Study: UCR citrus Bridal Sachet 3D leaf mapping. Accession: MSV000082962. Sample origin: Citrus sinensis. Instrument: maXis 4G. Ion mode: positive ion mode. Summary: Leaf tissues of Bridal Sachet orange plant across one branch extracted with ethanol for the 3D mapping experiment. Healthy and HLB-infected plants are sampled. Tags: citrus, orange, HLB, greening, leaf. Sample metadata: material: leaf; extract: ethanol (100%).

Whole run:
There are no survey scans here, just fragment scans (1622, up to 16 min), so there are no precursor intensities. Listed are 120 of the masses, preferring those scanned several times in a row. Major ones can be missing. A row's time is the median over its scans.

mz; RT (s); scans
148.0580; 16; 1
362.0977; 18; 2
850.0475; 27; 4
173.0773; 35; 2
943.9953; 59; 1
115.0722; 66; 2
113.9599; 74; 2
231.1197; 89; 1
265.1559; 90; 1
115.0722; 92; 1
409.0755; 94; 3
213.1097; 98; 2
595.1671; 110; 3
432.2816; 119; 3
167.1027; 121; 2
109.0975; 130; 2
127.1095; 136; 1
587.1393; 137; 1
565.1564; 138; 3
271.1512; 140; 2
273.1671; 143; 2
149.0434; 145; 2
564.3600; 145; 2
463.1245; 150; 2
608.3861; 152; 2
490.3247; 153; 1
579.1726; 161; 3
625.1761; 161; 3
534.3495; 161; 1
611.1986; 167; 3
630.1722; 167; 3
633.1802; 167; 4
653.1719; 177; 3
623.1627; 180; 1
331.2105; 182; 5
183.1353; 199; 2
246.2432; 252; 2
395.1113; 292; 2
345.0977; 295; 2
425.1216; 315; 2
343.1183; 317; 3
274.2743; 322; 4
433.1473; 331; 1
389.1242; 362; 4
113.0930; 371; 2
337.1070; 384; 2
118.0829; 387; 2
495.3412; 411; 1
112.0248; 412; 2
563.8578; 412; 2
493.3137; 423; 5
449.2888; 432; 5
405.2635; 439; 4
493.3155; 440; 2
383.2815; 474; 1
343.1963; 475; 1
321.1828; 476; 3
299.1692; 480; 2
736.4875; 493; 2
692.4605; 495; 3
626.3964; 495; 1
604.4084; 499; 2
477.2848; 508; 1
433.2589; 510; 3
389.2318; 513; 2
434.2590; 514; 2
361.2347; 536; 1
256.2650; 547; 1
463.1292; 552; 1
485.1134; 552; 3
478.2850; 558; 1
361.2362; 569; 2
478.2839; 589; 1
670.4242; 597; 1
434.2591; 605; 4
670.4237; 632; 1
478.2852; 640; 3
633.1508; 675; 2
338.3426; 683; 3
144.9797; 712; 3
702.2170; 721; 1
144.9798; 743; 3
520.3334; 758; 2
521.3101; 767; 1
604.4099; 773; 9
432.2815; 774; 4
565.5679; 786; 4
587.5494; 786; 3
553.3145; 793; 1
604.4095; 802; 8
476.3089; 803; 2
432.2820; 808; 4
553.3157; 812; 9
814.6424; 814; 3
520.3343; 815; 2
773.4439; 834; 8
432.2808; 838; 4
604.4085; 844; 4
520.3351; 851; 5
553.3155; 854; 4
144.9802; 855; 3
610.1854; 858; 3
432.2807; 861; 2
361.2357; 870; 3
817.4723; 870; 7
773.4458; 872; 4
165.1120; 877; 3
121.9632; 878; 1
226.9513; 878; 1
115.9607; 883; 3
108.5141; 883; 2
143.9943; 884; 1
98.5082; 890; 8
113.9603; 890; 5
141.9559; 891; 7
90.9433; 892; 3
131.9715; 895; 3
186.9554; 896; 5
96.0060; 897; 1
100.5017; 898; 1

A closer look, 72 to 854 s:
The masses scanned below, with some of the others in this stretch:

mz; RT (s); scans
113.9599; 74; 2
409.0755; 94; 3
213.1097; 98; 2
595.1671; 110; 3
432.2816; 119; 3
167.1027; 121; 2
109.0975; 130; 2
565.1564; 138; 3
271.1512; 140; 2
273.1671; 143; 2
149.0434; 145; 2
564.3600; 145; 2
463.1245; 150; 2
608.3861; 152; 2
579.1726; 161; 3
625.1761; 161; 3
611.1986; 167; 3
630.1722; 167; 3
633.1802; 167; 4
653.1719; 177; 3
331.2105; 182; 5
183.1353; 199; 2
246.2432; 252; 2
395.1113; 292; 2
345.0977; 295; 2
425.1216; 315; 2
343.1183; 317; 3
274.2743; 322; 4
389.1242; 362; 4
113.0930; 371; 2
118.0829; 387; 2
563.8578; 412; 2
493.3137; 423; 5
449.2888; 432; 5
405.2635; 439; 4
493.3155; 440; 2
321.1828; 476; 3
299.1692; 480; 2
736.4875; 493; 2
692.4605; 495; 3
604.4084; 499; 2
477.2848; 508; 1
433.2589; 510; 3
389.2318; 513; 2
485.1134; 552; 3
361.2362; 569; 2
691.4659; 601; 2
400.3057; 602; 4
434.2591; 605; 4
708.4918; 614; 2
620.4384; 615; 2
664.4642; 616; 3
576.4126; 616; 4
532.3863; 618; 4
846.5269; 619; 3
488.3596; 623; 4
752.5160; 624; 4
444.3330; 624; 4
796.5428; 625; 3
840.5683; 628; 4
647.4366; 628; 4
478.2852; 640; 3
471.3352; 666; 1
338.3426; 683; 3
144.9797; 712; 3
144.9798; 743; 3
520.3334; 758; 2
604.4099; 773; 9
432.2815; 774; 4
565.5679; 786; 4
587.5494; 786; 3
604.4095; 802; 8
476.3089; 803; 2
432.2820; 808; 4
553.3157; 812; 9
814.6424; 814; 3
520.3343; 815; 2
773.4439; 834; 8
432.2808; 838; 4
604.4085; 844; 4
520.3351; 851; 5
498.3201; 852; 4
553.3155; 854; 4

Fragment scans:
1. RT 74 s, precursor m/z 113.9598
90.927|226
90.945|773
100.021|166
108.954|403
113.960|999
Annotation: Likely inorganic or metal-containing ion. This scan alone may not settle the call. Confidence 0.77.

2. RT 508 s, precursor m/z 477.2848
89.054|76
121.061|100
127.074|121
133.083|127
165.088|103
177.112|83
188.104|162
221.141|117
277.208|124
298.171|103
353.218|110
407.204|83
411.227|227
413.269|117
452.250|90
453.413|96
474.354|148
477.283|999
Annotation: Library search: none. Formula: undetermined. Precursor loses CH2O2 + H2O to 413.269.

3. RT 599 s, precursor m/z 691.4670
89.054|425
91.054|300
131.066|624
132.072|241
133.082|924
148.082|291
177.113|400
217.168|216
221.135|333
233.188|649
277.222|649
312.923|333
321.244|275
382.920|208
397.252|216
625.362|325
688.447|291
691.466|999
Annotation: Ion formula probably C36H67O12+. This scan alone may not settle the call. Much of the strong signal is not assigned to this ion.

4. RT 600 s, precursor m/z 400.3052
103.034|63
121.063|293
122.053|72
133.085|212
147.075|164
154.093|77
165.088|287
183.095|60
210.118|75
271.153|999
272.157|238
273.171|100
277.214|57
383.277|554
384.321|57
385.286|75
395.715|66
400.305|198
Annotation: The ion is C22H42NO5+. This scan alone may not settle the call. Confidence 0.93.
Peaks:
- 400.305 precursor
- 383.277 C22H39O5+ (NH3 lost)
- 273.171 C14H25O5+
- 271.153 C14H23O5+

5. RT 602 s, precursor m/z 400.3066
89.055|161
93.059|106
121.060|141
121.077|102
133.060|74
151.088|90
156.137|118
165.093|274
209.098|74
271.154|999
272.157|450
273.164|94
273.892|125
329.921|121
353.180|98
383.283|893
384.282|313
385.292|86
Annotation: The ion is C22H42NO5+. This scan alone may not settle the call.

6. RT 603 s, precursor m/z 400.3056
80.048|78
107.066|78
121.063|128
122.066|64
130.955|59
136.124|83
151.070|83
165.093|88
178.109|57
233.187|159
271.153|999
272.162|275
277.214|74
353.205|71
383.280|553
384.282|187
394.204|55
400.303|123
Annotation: [M+NH4]+ of C22H38O5; best candidate, uncertain: Triton X-45(n=4), CC(C)(C)CC(C)(C)c1ccc(OCCOCCOCCOCCO)cc1. Confidence 0.52. Likely class: Benzene and substituted derivatives. This scan alone may not settle the call.
Possible structures for C22H38O5 [M+NH4]+ (probability):
- 0.52 Triton X-45(n=4), CC(C)(C)CC(C)(C)c1ccc(OCCOCCOCCOCCO)cc1
- 0.48 not listed
Peaks:
- 400.303 precursor
- 383.280 C22H39O5+ (NH3 lost)
- 271.153 C14H23O5+

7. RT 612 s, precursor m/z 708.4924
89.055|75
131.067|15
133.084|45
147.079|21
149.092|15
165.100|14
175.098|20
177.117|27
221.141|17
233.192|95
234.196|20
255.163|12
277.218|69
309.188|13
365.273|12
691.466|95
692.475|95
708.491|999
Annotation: The ion is C36H70NO12+. This scan alone may not settle the call.

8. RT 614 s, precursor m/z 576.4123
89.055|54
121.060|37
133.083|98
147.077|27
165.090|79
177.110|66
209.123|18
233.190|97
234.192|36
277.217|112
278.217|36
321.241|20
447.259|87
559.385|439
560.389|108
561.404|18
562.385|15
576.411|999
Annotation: [M+NH4]+ of C30H54O9, probably Anapoe-X-114, CC(C)(C)CC(C)(C)c1ccc(OCCOCCOCCOCCOCCOCCOCCOCCO)cc1. Confidence 0.73. Likely class: Benzene and substituted derivatives.
Possible structures for C30H54O9 [M+NH4]+ (probability):
- 0.73 Anapoe-X-114, CC(C)(C)CC(C)(C)c1ccc(OCCOCCOCCOCCOCCOCCOCCOCCO)cc1
- 0.04 CCCCCCCCc1ccc(OCCOCCOCCOCCOCCOCCOCCOCCO)cc1
- 0.23 not listed
Peaks:
- 576.411 precursor
- 559.385 C30H55O9+ (NH3 lost)
- 447.259 C22H39O9+ (*c1ccc(OCCOCCOCCOCCOCCOCCOCCOCCO)cc1)
- 277.217 C18H29O2+ (*CCOCCOc1ccc(C(C)(C)CC(C)(C)C)cc1)
- 165.090 C10H13O2+

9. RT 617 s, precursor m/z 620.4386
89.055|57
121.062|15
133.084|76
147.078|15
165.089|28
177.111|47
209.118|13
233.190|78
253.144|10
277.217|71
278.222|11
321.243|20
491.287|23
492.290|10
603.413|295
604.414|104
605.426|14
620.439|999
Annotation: [M+NH4]+ of C32H58O10; best candidate, uncertain: Igepal CA, CC(C)(C)CC(C)(C)c1ccc(OCCOCCOCCOCCOCCOCCOCCOCCOCCO)cc1. Confidence 0.59. Likely class: Benzene and substituted derivatives.
Possible structures for C32H58O10 [M+NH4]+ (probability):
- 0.59 Igepal CA, CC(C)(C)CC(C)(C)c1ccc(OCCOCCOCCOCCOCCOCCOCCOCCOCCO)cc1
- 0.13 CCCCCCCCc1ccc(OCCOCCOCCOCCOCCOCCOCCOCCOCCO)cc1
- 0.28 not listed
Peaks:
- 620.439 precursor
- 603.413 C32H59O10+ (NH3 lost)
- 491.287 C24H43O10+
- 277.217 C18H29O2+
- 209.118 C12H17O3+
- 165.089 C10H13O2+

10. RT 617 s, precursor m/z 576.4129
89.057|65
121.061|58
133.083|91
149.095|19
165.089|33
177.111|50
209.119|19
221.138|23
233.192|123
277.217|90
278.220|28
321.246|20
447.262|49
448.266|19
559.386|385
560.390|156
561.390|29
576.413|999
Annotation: [M+NH4]+ of C30H54O9, probably Anapoe-X-114, CC(C)(C)CC(C)(C)c1ccc(OCCOCCOCCOCCOCCOCCOCCOCCO)cc1. Confidence 0.74. Likely class: Benzene and substituted derivatives.
Possible structures for C30H54O9 [M+NH4]+ (probability):
- 0.74 Anapoe-X-114, CC(C)(C)CC(C)(C)c1ccc(OCCOCCOCCOCCOCCOCCOCCOCCO)cc1
- 0.04 CCCCCCCCc1ccc(OCCOCCOCCOCCOCCOCCOCCOCCO)cc1
- 0.22 not listed
Peaks:
- 576.413 precursor
- 559.386 C30H55O9+ (NH3 lost)
- 277.217 C18H29O2+ (*CCOCCOc1ccc(C(C)(C)CC(C)(C)C)cc1)
- 221.138 C10H21O5+ (*CCOCCOCCOCCOCCO)
- 165.089 C10H13O2+
- 149.095 C10H13O+

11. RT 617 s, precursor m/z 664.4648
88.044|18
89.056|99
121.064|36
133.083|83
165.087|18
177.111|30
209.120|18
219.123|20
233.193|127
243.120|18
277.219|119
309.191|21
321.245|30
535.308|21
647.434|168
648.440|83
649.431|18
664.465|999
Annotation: [M+NH4]+ of C34H62O11; best candidate, uncertain: Oxtoxynol-10, CC(C)(C)CC(C)(C)c1ccc(OCCOCCOCCOCCOCCOCCOCCOCCOCCOCCO)cc1.

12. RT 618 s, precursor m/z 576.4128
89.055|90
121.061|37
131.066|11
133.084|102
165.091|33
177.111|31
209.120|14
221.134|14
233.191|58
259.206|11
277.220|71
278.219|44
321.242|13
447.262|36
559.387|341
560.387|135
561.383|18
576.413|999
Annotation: [M+NH4]+ of C30H54O9, probably Anapoe-X-114, CC(C)(C)CC(C)(C)c1ccc(OCCOCCOCCOCCOCCOCCOCCOCCO)cc1. Confidence 0.74. Likely class: Benzene and substituted derivatives.
Possible structures for C30H54O9 [M+NH4]+ (probability):
- 0.74 Anapoe-X-114, CC(C)(C)CC(C)(C)c1ccc(OCCOCCOCCOCCOCCOCCOCCOCCO)cc1
- 0.04 CCCCCCCCc1ccc(OCCOCCOCCOCCOCCOCCOCCOCCO)cc1
- 0.22 not listed
Peaks:
- 576.413 precursor
- 559.387 C30H55O9+ (NH3 lost)
- 221.134 C17H17+
- 165.091 C10H13O2+

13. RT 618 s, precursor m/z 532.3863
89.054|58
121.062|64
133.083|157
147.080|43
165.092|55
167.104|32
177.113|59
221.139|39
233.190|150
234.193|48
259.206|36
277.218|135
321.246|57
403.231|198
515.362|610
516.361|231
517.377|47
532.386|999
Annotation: The ion is C28H54NO8+.

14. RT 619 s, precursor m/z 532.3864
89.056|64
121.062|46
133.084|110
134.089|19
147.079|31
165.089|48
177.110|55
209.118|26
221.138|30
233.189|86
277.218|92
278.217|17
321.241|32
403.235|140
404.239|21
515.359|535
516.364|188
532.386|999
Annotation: [M+NH4]+ of C28H50O8, probably CC(C)(C)CC(C)(C)c1ccc(OCCOCCOCCOCCOCCOCCOCCO)cc1. Confidence 0.76. Likely class: Benzene and substituted derivatives.
Possible structures for C28H50O8 [M+NH4]+ (probability):
- 0.76 CC(C)(C)CC(C)(C)c1ccc(OCCOCCOCCOCCOCCOCCOCCO)cc1
- 0.04 CCCCCC(C)(C)c1ccc(OCCOCCOCCOCCOCCOCCOCCO)cc1
- 0.20 not listed
Peaks:
- 532.386 precursor
- 515.359 C28H51O8+ (NH3 lost)
- 403.235 C20H35O8+ (*c1ccc(OCCOCCOCCOCCOCCOCCOCCO)cc1)
- 277.218 C18H29O2+ (*CCOCCOc1ccc(C(C)(C)CC(C)(C)C)cc1)
- 165.089 C10H13O2+
- 147.079 C10H11O+

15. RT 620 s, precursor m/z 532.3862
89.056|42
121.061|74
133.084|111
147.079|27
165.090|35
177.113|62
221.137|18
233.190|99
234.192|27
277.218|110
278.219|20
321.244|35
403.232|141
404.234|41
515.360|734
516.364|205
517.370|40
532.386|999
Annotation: [M+NH4]+ of C28H50O8, probably CC(C)(C)CC(C)(C)c1ccc(OCCOCCOCCOCCOCCOCCOCCO)cc1. Confidence 0.76. Likely class: Benzene and substituted derivatives.
Possible structures for C28H50O8 [M+NH4]+ (probability):
- 0.76 CC(C)(C)CC(C)(C)c1ccc(OCCOCCOCCOCCOCCOCCOCCO)cc1
- 0.04 CCCCCC(C)(C)c1ccc(OCCOCCOCCOCCOCCOCCOCCO)cc1
- 0.20 not listed
Peaks:
- 532.386 precursor
- 515.360 C28H51O8+ (NH3 lost)
- 403.232 C20H35O8+ (*c1ccc(OCCOCCOCCOCCOCCOCCOCCO)cc1)
- 277.218 C18H29O2+ (*CCOCCOc1ccc(C(C)(C)CC(C)(C)C)cc1)
- 165.090 C10H13O2+

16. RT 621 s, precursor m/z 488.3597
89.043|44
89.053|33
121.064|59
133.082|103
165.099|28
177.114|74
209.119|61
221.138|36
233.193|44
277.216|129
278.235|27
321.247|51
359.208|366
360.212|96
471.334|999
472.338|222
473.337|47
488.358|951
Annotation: [M+NH4]+ of C26H46O7, probably CC(C)(C)CC(C)(C)c1ccc(OCCOCCOCCOCCOCCOCCO)cc1. Confidence 0.74. Likely class: Benzene and substituted derivatives.
Possible structures for C26H46O7 [M+NH4]+ (probability):
- 0.74 CC(C)(C)CC(C)(C)c1ccc(OCCOCCOCCOCCOCCOCCO)cc1
- 0.26 not listed
Peaks:
- 488.358 precursor
- 471.334 C26H47O7+ (NH3 lost)
- 359.208 C18H31O7+ (*c1ccc(OCCOCCOCCOCCOCCOCCO)cc1)

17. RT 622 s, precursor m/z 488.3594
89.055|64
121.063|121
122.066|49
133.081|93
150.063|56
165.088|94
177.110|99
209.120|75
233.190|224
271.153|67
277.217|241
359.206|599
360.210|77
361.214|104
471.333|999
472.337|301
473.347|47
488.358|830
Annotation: [M+NH4]+ of C26H46O7, probably CC(C)(C)CC(C)(C)c1ccc(OCCOCCOCCOCCOCCOCCO)cc1. Confidence 0.74. Likely class: Benzene and substituted derivatives.
Possible structures for C26H46O7 [M+NH4]+ (probability):
- 0.74 CC(C)(C)CC(C)(C)c1ccc(OCCOCCOCCOCCOCCOCCO)cc1
- 0.26 not listed
Peaks:
- 488.358 precursor
- 471.333 C26H47O7+ (NH3 lost)
- 359.206 C18H31O7+ (*c1ccc(OCCOCCOCCOCCOCCOCCO)cc1)
- 271.153 C14H23O5+

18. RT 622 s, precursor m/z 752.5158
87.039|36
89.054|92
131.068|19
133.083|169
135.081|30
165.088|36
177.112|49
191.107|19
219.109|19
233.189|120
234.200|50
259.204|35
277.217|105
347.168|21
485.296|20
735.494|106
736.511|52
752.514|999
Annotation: Ion formula probably C38H74NO13+.

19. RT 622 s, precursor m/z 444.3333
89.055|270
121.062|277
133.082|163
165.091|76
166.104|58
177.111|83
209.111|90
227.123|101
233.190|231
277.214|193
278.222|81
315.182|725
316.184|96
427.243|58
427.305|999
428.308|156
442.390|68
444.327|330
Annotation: Ion formula probably C24H46NO6+. Confidence 0.59.
Possible structures for C24H42O6 [M+NH4]+ (probability):
- 0.07 CCCCCCCCc1ccc(OCCOCCOCCOCCOCCO)cc1
- 0.07 CCCCCC(C)(C)c1ccc(OCCOCCOCCOCCOCCO)cc1
- 0.86 not listed
Peaks:
- 444.327 precursor
- 427.305 C24H43O6+ (NH3 lost)
- 315.182 C16H27O6+
- 165.091 C10H13O2+

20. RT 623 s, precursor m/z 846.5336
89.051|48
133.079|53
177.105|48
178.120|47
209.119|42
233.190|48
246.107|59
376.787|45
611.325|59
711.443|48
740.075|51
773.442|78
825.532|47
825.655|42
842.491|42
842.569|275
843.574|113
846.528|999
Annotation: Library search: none. Formula: undetermined.

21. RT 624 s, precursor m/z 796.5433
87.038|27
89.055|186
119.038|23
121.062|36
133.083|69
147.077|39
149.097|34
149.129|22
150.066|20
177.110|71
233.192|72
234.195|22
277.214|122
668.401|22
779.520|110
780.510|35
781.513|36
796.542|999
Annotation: Ion formula probably C40H78NO14+. This scan alone may not settle the call.

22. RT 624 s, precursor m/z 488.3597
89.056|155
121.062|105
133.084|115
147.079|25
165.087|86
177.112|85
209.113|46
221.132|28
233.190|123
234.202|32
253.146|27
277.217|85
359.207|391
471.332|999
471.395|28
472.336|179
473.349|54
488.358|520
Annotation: [M+NH4]+ of C26H46O7, probably CC(C)(C)CC(C)(C)c1ccc(OCCOCCOCCOCCOCCOCCO)cc1. Confidence 0.76. Likely class: Benzene and substituted derivatives.
Possible structures for C26H46O7 [M+NH4]+ (probability):
- 0.76 CC(C)(C)CC(C)(C)c1ccc(OCCOCCOCCOCCOCCOCCO)cc1
- 0.24 not listed
Peaks:
- 488.358 precursor
- 471.332 C26H47O7+ (NH3 lost)
- 359.207 C18H31O7+ (*c1ccc(OCCOCCOCCOCCOCCOCCO)cc1)

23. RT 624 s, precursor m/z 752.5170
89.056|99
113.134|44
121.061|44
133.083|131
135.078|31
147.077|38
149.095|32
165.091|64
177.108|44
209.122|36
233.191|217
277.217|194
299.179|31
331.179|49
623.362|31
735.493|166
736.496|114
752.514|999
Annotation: Ion formula probably C38H74NO13+. Confidence 0.89.
Peaks:
- 752.514 precursor
- 735.493 C38H71O13+ (NH3 lost)
- 623.362 C30H55O13+
- 299.179 C23H23+
- 277.217 C18H29O2+
- 165.091 C10H13O2+
- 149.095 C10H13O+
- 113.134 C8H17+

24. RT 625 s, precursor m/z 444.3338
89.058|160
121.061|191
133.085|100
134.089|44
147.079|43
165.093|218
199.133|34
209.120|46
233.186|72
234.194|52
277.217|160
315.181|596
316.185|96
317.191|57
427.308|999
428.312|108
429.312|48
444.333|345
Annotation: The ion is C24H46NO6+. This scan alone may not settle the call.

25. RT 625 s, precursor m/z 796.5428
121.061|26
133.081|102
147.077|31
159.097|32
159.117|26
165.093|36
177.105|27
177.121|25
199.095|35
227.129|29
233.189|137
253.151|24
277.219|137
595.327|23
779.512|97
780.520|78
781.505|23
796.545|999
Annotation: Ion formula probably C40H78NO14+. This scan alone may not settle the call.

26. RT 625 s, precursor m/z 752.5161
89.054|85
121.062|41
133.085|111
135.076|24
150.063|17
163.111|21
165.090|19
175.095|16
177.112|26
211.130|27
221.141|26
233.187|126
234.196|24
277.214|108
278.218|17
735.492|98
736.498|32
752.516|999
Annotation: Ion formula probably C38H74NO13+. Confidence 0.89.
Peaks:
- 752.516 precursor
- 735.492 C38H71O13+ (NH3 lost)
- 277.214 C18H29O2+
- 175.095 C8H15O4+
- 165.090 C10H13O2+
- 163.111 C11H15O+

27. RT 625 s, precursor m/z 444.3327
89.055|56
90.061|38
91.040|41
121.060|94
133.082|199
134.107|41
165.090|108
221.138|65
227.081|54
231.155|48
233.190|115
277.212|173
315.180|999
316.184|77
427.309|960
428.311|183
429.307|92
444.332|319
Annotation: The ion is C24H46NO6+. This scan alone may not settle the call.

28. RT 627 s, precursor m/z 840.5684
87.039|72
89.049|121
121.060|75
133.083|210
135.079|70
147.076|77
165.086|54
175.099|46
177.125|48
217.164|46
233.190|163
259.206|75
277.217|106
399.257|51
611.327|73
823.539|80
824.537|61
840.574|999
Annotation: The ion is C42H82NO15+. This scan alone may not settle the call.

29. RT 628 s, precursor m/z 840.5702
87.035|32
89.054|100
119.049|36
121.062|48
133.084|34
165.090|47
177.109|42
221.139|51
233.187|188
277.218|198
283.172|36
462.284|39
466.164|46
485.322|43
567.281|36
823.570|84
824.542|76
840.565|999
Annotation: The ion is C42H82NO15+. This scan alone may not settle the call. Confidence 0.92.
Peaks:
- 840.565 precursor
- 824.542 C41H78NO15+ (CH4 lost)
- 462.284 C26H40NO6+
- 283.172 C12H27O7+
- 277.218 C18H29O2+
- 221.139 C10H21O5+
- 165.090 C10H13O2+
- 119.049 C8H7O+

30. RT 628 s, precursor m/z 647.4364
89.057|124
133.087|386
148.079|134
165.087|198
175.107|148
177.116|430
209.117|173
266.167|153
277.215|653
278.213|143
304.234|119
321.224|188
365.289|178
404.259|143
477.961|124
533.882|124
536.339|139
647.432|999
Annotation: Ion formula probably C34H63O11+. This scan alone may not settle the call.

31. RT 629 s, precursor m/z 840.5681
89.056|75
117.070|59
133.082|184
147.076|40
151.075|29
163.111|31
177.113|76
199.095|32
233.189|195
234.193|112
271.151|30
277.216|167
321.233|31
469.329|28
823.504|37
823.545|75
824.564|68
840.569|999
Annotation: The ion is C42H82NO15+. This scan alone may not settle the call.

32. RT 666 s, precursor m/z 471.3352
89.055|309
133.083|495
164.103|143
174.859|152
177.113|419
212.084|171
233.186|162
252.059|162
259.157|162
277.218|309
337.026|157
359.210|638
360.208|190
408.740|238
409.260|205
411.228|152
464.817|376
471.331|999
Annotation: Ion formula probably C26H47O7+. This scan alone may not settle the call.

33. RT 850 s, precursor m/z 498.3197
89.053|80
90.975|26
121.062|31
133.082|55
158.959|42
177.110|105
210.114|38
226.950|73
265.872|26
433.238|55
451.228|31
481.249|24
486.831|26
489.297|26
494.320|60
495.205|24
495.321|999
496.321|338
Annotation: Ion formula probably C23H49NO8P+. This spectrum alone may not be enough to confirm it. Much of the strong signal is not assigned to this ion.

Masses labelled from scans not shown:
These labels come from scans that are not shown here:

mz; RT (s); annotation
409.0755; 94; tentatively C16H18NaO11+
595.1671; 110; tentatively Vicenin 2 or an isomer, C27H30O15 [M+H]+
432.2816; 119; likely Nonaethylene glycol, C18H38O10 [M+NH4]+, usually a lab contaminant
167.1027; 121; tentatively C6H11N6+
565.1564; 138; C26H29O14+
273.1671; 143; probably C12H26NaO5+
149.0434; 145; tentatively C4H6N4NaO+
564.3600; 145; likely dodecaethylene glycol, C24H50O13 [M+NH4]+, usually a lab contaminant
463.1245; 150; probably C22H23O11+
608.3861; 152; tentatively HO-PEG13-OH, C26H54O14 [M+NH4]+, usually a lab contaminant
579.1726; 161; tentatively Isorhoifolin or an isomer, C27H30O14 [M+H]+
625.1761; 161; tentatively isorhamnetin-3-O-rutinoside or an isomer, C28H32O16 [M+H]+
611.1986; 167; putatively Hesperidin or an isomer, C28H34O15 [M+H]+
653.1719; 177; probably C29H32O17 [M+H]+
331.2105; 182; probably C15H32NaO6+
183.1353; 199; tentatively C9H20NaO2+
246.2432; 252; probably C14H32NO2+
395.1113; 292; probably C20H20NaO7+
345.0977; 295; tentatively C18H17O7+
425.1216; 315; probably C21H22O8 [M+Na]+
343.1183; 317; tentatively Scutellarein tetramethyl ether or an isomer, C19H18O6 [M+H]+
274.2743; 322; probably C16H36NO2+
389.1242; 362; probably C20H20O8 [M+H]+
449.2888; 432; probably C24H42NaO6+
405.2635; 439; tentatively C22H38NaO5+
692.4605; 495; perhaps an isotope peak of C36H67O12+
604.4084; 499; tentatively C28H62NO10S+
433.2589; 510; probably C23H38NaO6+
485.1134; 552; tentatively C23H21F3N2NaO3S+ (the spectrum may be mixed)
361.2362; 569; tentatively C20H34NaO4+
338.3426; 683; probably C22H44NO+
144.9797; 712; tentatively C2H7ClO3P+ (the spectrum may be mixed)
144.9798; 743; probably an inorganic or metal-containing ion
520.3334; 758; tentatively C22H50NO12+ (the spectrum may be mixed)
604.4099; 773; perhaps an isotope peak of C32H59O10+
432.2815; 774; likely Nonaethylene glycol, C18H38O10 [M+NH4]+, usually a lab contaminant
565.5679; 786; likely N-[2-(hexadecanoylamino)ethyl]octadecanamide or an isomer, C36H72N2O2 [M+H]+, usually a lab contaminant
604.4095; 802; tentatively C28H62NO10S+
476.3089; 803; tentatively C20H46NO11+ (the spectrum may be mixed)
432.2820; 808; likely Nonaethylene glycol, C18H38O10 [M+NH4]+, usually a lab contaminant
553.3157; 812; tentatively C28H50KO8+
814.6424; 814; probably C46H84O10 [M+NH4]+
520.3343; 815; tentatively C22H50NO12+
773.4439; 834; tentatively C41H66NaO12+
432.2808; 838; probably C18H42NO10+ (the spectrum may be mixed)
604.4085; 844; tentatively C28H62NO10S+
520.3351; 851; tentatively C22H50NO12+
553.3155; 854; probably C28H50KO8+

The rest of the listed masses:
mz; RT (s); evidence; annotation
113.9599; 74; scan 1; probably an inorganic or metal-containing ion
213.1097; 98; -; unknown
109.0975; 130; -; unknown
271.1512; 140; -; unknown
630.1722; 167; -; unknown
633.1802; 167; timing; probably [M+Na]+ of the molecule that gives 611.1986 (putatively Hesperidin or an isomer)
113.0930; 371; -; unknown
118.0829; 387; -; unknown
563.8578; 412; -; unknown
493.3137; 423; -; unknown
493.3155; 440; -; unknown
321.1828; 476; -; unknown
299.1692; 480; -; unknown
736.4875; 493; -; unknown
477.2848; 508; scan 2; unknown
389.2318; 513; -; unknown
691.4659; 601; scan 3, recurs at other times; tentatively C36H67O12+ (the spectrum may be mixed) (perhaps background, or a peak's tail)
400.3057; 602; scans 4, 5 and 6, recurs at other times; tentatively Triton X-45(n=4), C22H38O5 [M+NH4]+, usually a lab contaminant (perhaps background, or a peak's tail)
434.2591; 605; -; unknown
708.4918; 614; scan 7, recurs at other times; probably C36H70NO12+ (perhaps background, or a peak's tail)
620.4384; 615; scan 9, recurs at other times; tentatively Igepal CA, C32H58O10 [M+NH4]+, usually a lab contaminant (perhaps background, or a peak's tail)
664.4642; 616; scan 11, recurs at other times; tentatively Oxtoxynol-10, C34H62O11 [M+NH4]+, usually a lab contaminant (perhaps background, or a peak's tail)
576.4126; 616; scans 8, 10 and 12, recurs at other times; likely Anapoe-X-114, C30H54O9 [M+NH4]+, usually a lab contaminant (perhaps background, or a peak's tail)
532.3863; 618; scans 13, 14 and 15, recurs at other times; likely CC(C)(C)CC(C)(C)c1ccc(OCCOCCOCCOCCOCCOCCOCCO)cc1, C28H50O8 [M+NH4]+, usually a lab contaminant (perhaps background, or a peak's tail)
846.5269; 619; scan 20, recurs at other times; unknown (perhaps background, or a peak's tail)
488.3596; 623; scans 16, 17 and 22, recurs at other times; likely CC(C)(C)CC(C)(C)c1ccc(OCCOCCOCCOCCOCCOCCO)cc1, C26H46O7 [M+NH4]+, usually a lab contaminant (perhaps background, or a peak's tail)
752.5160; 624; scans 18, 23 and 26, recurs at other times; tentatively C38H74NO13+ (perhaps background, or a peak's tail)
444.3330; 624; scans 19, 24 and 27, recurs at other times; tentatively C24H46NO6+ (perhaps background, or a peak's tail)
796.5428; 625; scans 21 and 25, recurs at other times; tentatively C40H78NO14+ (perhaps background, or a peak's tail)
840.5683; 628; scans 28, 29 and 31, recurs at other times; probably C42H82NO15+ (perhaps background, or a peak's tail)
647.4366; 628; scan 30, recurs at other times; tentatively C34H63O11+ (perhaps background, or a peak's tail)
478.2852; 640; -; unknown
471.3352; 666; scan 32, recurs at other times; tentatively C26H47O7+ (perhaps background, or a peak's tail)
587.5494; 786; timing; probably [M+Na]+ of the molecule that gives 565.5679 (likely N-[2-(hexadecanoylamino)ethyl]octadecanamide or an isomer), usually a lab contaminant
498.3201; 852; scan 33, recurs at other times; tentatively C23H49NO8P+ (the spectrum may be mixed) (perhaps background, or a peak's tail)

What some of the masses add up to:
- At 167 s, 2 masses probably come from one molecule, putatively Hesperidin or an isomer (C28H34O15): 611.1986 [M+H]+ and 633.1802 [M+Na]+.
- At 786 s, 2 masses probably come from one molecule, likely N-[2-(hexadecanoylamino)ethyl]octadecanamide or an isomer (C36H72N2O2), usually a lab contaminant: 565.5679 [M+H]+ and 587.5494 [M+Na]+.